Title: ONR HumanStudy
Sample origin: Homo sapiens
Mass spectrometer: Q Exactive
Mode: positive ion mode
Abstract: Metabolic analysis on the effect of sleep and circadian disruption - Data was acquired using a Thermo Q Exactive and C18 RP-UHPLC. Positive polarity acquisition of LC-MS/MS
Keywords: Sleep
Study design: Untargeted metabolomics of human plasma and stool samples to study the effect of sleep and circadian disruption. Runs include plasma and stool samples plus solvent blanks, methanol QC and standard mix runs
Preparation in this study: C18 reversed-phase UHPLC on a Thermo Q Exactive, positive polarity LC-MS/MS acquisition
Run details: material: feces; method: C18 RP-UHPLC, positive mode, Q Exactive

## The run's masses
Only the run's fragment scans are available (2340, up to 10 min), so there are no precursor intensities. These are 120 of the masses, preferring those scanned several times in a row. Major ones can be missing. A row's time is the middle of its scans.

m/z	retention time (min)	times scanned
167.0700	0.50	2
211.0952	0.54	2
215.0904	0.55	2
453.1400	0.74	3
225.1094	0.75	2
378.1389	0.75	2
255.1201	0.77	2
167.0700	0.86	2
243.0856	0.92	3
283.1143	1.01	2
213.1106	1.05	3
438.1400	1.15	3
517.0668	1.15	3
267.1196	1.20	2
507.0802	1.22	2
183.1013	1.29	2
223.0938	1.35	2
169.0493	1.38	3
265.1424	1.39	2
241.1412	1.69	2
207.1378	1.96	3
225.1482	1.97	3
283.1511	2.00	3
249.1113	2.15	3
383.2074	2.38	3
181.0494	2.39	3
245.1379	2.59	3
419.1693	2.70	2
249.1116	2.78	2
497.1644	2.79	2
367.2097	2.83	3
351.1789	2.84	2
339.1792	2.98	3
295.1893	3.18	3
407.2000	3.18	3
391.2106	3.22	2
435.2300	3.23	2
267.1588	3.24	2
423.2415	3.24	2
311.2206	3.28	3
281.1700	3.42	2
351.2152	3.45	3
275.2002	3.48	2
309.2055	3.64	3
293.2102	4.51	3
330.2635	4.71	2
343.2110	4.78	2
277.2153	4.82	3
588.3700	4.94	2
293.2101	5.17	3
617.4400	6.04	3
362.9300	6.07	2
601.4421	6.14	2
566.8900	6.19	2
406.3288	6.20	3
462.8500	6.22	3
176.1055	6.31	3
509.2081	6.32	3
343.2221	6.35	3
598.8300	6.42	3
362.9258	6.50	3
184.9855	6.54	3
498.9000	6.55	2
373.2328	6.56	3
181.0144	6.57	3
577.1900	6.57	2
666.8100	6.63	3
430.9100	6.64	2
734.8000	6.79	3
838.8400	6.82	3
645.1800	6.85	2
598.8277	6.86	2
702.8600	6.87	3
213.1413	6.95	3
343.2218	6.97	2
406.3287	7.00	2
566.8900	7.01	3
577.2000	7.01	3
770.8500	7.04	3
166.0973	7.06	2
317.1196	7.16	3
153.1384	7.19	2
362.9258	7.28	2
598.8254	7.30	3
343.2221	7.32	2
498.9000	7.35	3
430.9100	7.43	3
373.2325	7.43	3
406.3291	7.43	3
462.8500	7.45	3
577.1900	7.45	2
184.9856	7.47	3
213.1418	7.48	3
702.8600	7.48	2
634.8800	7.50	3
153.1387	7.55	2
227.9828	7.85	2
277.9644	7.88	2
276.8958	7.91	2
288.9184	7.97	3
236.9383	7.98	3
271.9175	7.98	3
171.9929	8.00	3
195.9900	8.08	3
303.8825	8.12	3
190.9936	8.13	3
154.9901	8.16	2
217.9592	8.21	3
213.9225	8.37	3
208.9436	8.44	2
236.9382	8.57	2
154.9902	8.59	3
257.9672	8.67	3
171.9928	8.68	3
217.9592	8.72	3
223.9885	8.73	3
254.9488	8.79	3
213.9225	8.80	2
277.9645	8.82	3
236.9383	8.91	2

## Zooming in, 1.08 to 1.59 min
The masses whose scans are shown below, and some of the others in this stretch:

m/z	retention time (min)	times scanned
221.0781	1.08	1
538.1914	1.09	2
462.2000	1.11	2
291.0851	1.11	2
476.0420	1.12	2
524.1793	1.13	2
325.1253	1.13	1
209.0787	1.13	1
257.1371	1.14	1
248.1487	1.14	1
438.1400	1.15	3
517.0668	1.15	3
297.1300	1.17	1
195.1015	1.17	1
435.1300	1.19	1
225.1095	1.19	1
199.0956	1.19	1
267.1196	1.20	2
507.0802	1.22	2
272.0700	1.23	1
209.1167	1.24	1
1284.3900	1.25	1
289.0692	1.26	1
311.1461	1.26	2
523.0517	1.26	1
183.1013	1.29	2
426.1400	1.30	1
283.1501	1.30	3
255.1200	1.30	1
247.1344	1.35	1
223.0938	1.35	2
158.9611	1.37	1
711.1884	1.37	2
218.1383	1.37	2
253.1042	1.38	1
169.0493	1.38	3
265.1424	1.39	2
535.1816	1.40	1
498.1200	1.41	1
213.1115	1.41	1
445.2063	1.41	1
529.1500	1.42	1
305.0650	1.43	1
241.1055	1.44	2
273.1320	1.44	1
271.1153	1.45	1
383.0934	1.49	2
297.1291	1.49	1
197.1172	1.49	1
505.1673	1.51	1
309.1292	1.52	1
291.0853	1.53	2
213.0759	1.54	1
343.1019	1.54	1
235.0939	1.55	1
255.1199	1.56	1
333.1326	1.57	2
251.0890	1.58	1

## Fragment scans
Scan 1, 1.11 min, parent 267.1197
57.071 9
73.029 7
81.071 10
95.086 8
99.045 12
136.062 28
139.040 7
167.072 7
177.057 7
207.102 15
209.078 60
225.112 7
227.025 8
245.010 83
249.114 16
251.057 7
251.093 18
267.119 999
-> Tentative composition C12H20NaO5+. A better scan would help confirm this.

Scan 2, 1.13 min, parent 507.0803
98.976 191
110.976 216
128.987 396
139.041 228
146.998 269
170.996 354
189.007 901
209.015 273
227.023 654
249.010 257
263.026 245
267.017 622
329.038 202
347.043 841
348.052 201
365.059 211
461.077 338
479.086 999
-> Likely metal adduct ion. Estimated probability 0.75.

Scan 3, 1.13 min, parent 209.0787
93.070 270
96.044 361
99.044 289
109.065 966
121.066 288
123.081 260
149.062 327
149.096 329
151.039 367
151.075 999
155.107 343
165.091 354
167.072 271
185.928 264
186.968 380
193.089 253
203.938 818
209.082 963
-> Low-mass fragments fit 93.070 C7H9+. No formula scored well. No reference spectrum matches.

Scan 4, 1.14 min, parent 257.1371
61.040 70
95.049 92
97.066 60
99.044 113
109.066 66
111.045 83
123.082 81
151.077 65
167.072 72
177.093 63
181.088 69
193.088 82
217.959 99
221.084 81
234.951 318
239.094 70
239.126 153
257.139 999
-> Losses from the precursor: H2O to 239.126. No formula scored well. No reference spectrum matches.

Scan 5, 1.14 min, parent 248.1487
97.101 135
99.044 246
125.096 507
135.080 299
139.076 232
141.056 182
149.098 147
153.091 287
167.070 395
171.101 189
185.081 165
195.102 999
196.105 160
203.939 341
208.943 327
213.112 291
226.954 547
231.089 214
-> C11H22NO5+; most likely C11H18O5 as [M+NH4]+. No structure assigned. Estimated probability 0.94.
Peaks:
  97.101 C7H13+
  99.044 C5H7O2+
  139.076 C8H11O2+
  153.091 C9H13O2+
  167.070 C9H11O3+
  171.101 C9H15O3+ (C2H7NO2 lost)
  185.081 C9H13O4+
  195.102 C11H15O3+ (2 H2O + NH3 lost)
  213.112 C11H17O4+ (H2O + NH3 lost)

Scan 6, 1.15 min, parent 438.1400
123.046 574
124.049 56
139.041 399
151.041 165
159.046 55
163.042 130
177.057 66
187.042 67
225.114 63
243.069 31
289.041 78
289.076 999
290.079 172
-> The ion is C20H24NO10+. Estimated probability 1.00.

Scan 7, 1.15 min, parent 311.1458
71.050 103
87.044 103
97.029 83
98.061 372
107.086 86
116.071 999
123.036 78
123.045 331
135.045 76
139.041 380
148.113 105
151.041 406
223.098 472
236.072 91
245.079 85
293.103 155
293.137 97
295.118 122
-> Low-mass fragments fit 148.113 C10H14N+, 123.045 C7H7O2+, 116.071 C5H10NO2+, 107.086 C8H11+, 98.061 C5H8NO+, 97.029 C5H5O2+, 87.044 C4H7O2+. No formula scored well. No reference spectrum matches.

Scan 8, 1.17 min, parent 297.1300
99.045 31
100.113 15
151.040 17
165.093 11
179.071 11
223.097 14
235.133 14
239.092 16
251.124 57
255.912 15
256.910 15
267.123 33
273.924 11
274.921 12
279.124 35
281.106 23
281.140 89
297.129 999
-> Losses from the precursor: CH2O2 to 251.124. Low-mass fragments fit 100.113 C6H14N+. No formula scored well. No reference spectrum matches.

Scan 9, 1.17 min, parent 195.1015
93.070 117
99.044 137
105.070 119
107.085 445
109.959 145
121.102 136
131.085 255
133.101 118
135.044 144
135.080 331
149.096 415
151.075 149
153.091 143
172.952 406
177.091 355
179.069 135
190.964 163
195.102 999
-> Appears at about the same time as scan 5, and the two masses fit one molecule, C11H18O5, as [M+NH4]+ there and [M+H-2H2O]+ here. So this ion is probably C11H15O3+.
Peaks:
  93.070 C7H9+
  99.044 C5H7O2+ (C6H8O lost)
  105.070 C8H9+ (C3H6O3 lost)
  107.085 C8H11+ (C3H4O3 lost)
  131.085 C10H11+ (CH2O2 + H2O lost)
  133.101 C10H13+ (CH2O3 lost)
  135.044 C8H7O2+ (C3H8O lost)
  151.075 C9H11O2+ (C2H4O lost)
  153.091 C9H13O2+ (C2H2O lost)
  177.091 C11H13O2+ (H2O lost)
  179.069 C10H11O3+ (CH4 lost)
  195.102 precursor

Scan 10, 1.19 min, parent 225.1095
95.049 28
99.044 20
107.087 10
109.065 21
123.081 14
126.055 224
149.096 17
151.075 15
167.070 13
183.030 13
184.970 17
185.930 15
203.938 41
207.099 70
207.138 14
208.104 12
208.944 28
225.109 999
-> Tentative composition C10H18NaO4+. A better scan would help confirm this.

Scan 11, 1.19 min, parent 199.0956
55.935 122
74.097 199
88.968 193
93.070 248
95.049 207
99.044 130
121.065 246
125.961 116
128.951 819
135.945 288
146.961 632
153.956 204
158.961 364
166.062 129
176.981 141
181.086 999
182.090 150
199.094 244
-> The ion is C10H15O4+. A better scan would help confirm this. Some main peaks are unassigned, so the spectrum may be mixed.

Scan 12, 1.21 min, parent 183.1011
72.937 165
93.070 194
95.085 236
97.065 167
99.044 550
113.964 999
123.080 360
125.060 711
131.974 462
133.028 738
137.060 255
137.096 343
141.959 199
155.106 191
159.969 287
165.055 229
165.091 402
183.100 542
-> C10H15O3+; most likely C10H14O3 as [M+H]+. No structure assigned. Estimated probability 0.82.
Peaks:
  93.070 C7H9+ (C3H6O3 lost)
  95.085 C7H11+ (C3H4O3 lost)
  97.065 C6H9O+ (C4H6O2 lost)
  99.044 C5H7O2+ (C5H8O lost)
  125.060 C7H9O2+ (C3H6O lost)
  137.060 C8H9O2+ (C2H6O lost)
  137.096 C9H13O+ (CH2O2 lost)
  155.106 C9H15O2+ (CO lost)
  165.091 C10H13O2+ (H2O lost)
  183.100 precursor

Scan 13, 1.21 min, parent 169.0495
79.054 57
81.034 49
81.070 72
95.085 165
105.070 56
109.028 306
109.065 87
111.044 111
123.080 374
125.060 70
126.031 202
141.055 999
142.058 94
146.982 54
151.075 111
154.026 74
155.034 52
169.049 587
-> C8H9O4+; most likely C8H8O4 as [M+H]+. No structure assigned. Estimated probability 0.96.
Ranked candidates for C8H8O4 [M+H]+:
  2,6-Dimethoxyquinone, COC1=CC(=O)C=C(OC)C1=O: 0.18
  2,5-Dimethoxy-1,4-benzoquinone, COC1=CC(=O)C(OC)=CC1=O: 0.14
  4,5-dimethoxycyclohexa-3,5-diene-1,2-dione, COC1=CC(=O)C(=O)C=C1OC: 0.05
  3,5-dimethoxycyclohexa-3,5-diene-1,2-dione, COC1=CC(=O)C(=O)C(OC)=C1: 0.04
  not listed: 0.59
Peaks:
  79.054 C6H7+ (C2H2O4 lost)
  81.034 C5H5O+ (C3H4O3 lost)
  81.070 C6H9+ (C2O4 lost)
  109.028 C6H5O2+ (C2H4O2 lost)
  111.044 C6H7O2+ (C2H2O2 lost)
  125.060 C7H9O2+ (CO2 lost)
  141.055 C7H9O3+ (CO lost)
  155.034 C7H7O4+ (CH2 lost)
  169.049 precursor

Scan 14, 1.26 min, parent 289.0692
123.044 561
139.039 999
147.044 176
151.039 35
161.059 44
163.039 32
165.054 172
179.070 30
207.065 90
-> C15H13O6+; most likely C15H12O6 as [M+H]+. No structure assigned. Estimated probability 0.80. Class: Flavonoids.
Ranked candidates:
  O=C1C=CC(C2Oc3cc(O)cc(O)c3CC2O)=CC1=O as [M+H]+: 0.18
  Epigallocatechin, Oc1cc(O)c2c(c1)OC(c1cc(O)c(O)c(O)c1)C(O)C2 as [M+H-H2O]+: 0.05
  Oc1ccc2c(c1)OC1c3c(O)cc(O)cc3OC2C1O as [M+H]+: 0.03
  not listed: 0.74
Peaks:
  123.044 C7H7O2+
  139.039 C7H7O3+
  147.044 C9H7O2+
  161.059 C10H9O2+
  165.054 C9H9O3+
  207.065 C11H11O4+ (C4H2O2 lost)

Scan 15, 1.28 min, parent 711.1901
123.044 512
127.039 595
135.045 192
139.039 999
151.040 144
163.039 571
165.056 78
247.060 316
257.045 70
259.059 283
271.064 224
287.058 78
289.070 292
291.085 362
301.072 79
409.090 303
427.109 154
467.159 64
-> C35H35O16+; most likely C35H34O16 as [M+H]+. No structure assigned. Estimated probability 0.95. Class: Flavonoids.
Ranked candidates for C35H34O16 [M+H]+:
  Oc1cc(O)c2c(c1)OC(c1ccc(O)c(O)c1)C(OC1OCC(O)C(O)C1O)C2c1c(O)cc(O)c2c1OC(c1ccc(O)c(O)c1)C(O)C2 (in silico): 0.16
  Oc1cc(O)c2c(c1)OC(c1ccc(O)c(O)c1)C(O)C2c1c(OC2OCC(O)C(O)C2O)cc(O)c2c1OC(c1ccc(O)c(O)c1)C(O)C2: 0.06
  not listed: 0.78
Peaks:
  123.044 C7H7O2+
  127.039 C6H7O3+
  139.039 C7H7O3+
  151.040 C8H7O3+
  163.039 C9H7O3+
  165.056 C9H9O3+
  247.060 C13H11O5+
  257.045 C14H9O5+
  259.059 C14H11O5+
  271.064 C8H15O10+
  289.070 C15H13O6+
  291.085 C15H15O6+
  301.072 C16H13O6+
  409.090 C22H17O8+
  427.109 C15H23O14+

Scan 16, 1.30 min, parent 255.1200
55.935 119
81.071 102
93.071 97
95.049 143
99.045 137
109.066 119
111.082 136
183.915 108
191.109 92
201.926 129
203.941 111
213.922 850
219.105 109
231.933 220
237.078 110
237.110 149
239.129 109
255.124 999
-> Losses from the precursor: H2O to 237.110. Low-mass fragments fit 111.082 C7H11O+, 99.045 C5H7O2+, 93.071 C7H9+, 81.071 C6H9+. No formula scored well. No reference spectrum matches.

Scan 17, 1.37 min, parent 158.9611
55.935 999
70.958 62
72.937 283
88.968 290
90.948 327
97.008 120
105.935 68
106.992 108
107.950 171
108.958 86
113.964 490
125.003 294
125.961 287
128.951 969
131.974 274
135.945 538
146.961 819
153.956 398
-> Likely inorganic or metal-containing ion. Estimated probability 0.80.

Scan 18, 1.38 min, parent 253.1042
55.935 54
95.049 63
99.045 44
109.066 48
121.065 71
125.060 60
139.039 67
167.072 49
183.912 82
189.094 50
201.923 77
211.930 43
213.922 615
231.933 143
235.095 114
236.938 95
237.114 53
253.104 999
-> Tentative composition C11H18NaO5+.

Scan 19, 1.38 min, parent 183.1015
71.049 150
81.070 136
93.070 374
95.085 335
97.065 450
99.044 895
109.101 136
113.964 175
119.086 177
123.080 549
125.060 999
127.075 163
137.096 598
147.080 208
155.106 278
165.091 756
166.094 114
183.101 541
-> The ion is C10H15O3+. Estimated probability 1.00.
Peaks:
  71.049 C4H7O+
  81.070 C6H9+
  93.070 C7H9+ (C3H6O3 lost)
  95.085 C7H11+ (C3H4O3 lost)
  97.065 C6H9O+ (C4H6O2 lost)
  99.044 C5H7O2+ (C5H8O lost)
  109.101 C8H13+ (C2H2O3 lost)
  119.086 C9H11+ (CH2O2 + H2O lost)
  125.060 C7H9O2+ (C3H6O lost)
  127.075 C7H11O2+ (C3H4O lost)
  137.096 C9H13O+ (CH2O2 lost)
  147.080 C10H11O+ (2 H2O lost)
  155.106 C9H15O2+ (CO lost)
  165.091 C10H13O2+ (H2O lost)
  183.101 precursor

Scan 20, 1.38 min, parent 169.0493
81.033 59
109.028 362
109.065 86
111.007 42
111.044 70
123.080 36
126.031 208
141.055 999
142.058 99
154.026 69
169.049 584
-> C8H9O4+; most likely C8H8O4 as [M+H]+. No structure assigned. Estimated probability 0.83.
Peaks:
  81.033 C5H5O+ (C3H4O3 lost)
  109.028 C6H5O2+ (C2H4O2 lost)
  111.007 C5H3O3+ (C3H6O lost)
  111.044 C6H7O2+ (C2H2O2 lost)
  141.055 C7H9O3+ (CO lost)
  169.049 precursor

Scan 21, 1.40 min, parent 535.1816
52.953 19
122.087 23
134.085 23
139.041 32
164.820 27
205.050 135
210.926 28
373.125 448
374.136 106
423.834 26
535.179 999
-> C24H32NaO12+; most likely C24H32O12 as [M+Na]+. No structure assigned. Estimated probability 0.92.
Peaks:
  205.050 C11H9O4+
  373.125 C18H22NaO7+
  535.179 precursor

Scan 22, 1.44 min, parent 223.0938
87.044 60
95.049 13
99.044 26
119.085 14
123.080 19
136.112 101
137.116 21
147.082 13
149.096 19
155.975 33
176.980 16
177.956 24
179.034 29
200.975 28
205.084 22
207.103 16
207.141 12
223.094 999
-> C10H16NaO4+; most likely C10H16O4 as [M+Na]+. No structure assigned.

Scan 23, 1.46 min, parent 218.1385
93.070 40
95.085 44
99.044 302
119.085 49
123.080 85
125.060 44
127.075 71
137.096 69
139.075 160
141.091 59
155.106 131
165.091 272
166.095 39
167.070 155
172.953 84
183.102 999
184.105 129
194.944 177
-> Elutes with scan 22, and together they fit one molecule, C10H16O4, as [M+Na]+ there and [M+NH4]+ here. That would make the ion C10H20NO4+.
Ranked candidates for C10H16O4 [M+NH4]+:
  6,9-dioxo-decanoic acid, CC(=O)CCC(=O)CCCCC(=O)O: 0.17
  not listed: 0.83
Peaks:
  95.085 C7H11+
  99.044 C5H7O2+
  119.085 C9H11+
  125.060 C7H9O2+
  127.075 C7H11O2+ (C3H9NO2 lost)
  137.096 C9H13O+
  139.075 C8H11O2+
  141.091 C8H13O2+ (C2H7NO2 lost)
  155.106 C9H15O2+ (CH5NO2 lost)
  165.091 C10H13O2+ (2 H2O + NH3 lost)
  183.102 C10H15O3+ (H2O + NH3 lost)

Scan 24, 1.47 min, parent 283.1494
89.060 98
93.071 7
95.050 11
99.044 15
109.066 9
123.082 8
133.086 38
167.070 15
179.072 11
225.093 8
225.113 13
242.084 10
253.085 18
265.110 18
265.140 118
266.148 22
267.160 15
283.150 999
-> C13H24NaO5+; most likely C13H24O5 as [M+Na]+. No structure assigned. Estimated probability 0.71.
Peaks:
  89.060 C4H9O2+
  93.071 C7H9+
  95.050 C6H7O+
  99.044 C5H7O2+
  109.066 C7H9O+
  133.086 C6H13O3+
  265.140 C13H22NaO4+ (H2O lost)
  283.150 precursor

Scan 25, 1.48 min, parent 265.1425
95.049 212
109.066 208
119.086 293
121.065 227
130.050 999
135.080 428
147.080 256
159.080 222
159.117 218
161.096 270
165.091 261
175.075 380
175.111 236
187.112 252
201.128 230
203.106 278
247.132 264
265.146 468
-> C15H21O4+; most likely C15H20O4 as [M+H]+. No structure assigned. Estimated probability 0.76.
Peaks:
  95.049 C6H7O+
  109.066 C7H9O+
  119.086 C9H11+
  121.065 C8H9O+
  147.080 C10H11O+
  159.080 C11H11O+
  159.117 C12H15+
  161.096 C11H13O+
  165.091 C10H13O2+
  175.075 C11H11O2+ (C4H10O2 lost)
  175.111 C12H15O+ (C3H6O3 lost)
  187.112 C13H15O+ (C2H6O3 lost)
  201.128 C14H17O+ (CH2O2 + H2O lost)
  203.106 C13H15O2+ (C2H6O2 lost)
  247.132 C15H19O3+ (H2O lost)
  265.146 precursor

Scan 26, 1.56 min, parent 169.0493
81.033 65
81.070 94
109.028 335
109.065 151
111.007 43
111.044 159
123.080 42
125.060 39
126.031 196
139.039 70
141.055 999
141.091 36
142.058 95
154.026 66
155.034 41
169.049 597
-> The ion is C8H9O4+. Estimated probability 1.00.
Peaks:
  81.033 C5H5O+ (C3H4O3 lost)
  81.070 C6H9+ (C2O4 lost)
  109.028 C6H5O2+ (C2H4O2 lost)
  111.007 C5H3O3+ (C3H6O lost)
  111.044 C6H7O2+ (C2H2O2 lost)
  139.039 C7H7O3+ (CH2O lost)
  141.055 C7H9O3+ (CO lost)
  155.034 C7H7O4+ (CH2 lost)
  169.049 precursor

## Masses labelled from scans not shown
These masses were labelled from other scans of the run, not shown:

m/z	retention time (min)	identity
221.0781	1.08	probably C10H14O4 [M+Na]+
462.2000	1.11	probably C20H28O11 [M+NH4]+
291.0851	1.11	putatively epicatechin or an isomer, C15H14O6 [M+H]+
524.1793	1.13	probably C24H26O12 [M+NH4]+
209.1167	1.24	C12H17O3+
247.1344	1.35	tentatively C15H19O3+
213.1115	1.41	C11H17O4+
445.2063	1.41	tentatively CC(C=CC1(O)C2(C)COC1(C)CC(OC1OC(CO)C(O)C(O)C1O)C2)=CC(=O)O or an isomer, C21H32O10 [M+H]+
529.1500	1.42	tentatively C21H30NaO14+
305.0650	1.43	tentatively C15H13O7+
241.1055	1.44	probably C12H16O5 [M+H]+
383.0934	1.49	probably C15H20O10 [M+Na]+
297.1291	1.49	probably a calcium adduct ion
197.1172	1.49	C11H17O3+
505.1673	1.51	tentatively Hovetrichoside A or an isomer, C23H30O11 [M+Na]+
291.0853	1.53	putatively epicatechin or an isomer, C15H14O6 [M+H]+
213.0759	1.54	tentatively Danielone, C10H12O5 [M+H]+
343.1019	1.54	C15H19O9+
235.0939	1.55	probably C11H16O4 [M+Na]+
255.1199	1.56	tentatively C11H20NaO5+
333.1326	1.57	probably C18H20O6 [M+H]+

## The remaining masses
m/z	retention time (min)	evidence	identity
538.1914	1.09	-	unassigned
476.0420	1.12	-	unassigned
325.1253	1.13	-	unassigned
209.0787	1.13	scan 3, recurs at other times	unassigned (perhaps background, or a peak's tail)
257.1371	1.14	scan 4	unassigned
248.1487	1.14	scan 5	probably C11H18O5 [M+NH4]+
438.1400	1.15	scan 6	C20H24NO10+
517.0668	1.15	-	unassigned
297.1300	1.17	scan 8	unassigned
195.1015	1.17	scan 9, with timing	probably [M+H-2H2O]+ of the molecule that gives 248.1487 (C11H18O5)
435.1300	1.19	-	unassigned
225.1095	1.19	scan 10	tentatively C10H18NaO4+
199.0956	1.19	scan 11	probably C10H15O4+ (the spectrum may be mixed)
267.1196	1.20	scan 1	tentatively C12H20NaO5+
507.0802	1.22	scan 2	probably a metal adduct ion
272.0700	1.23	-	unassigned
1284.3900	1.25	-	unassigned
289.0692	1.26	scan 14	probably C15H12O6 [M+H]+
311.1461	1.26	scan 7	unassigned
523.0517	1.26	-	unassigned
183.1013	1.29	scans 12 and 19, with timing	probably [M+H-H2O]+ of the molecule that gives 218.1383 (C10H16O4)
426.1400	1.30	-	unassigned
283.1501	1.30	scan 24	probably C13H24O5 [M+Na]+
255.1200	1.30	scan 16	unassigned
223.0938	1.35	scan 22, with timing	probably [M+Na]+ of the molecule that gives 218.1383 (C10H16O4)
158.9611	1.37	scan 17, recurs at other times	probably an inorganic or metal-containing ion (perhaps background, or a peak's tail)
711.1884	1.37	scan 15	probably C35H34O16 [M+H]+
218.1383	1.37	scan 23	probably C10H16O4 [M+NH4]+
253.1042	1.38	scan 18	tentatively C11H18NaO5+
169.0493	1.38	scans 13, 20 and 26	probably C8H8O4 [M+H]+
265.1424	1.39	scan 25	probably C15H20O4 [M+H]+
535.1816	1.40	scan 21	probably C24H32O12 [M+Na]+
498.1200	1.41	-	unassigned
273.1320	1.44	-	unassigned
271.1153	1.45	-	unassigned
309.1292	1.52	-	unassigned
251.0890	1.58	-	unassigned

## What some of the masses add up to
- At 1.14 min, 2 masses probably come from one molecule, C11H18O5: 248.1487 [M+NH4]+ and 195.1015 [M+H-2H2O]+.
- At 1.37 min, 3 masses probably come from one molecule, C10H16O4: 218.1383 [M+NH4]+, 223.0938 [M+Na]+ and 183.1013 [M+H-H2O]+.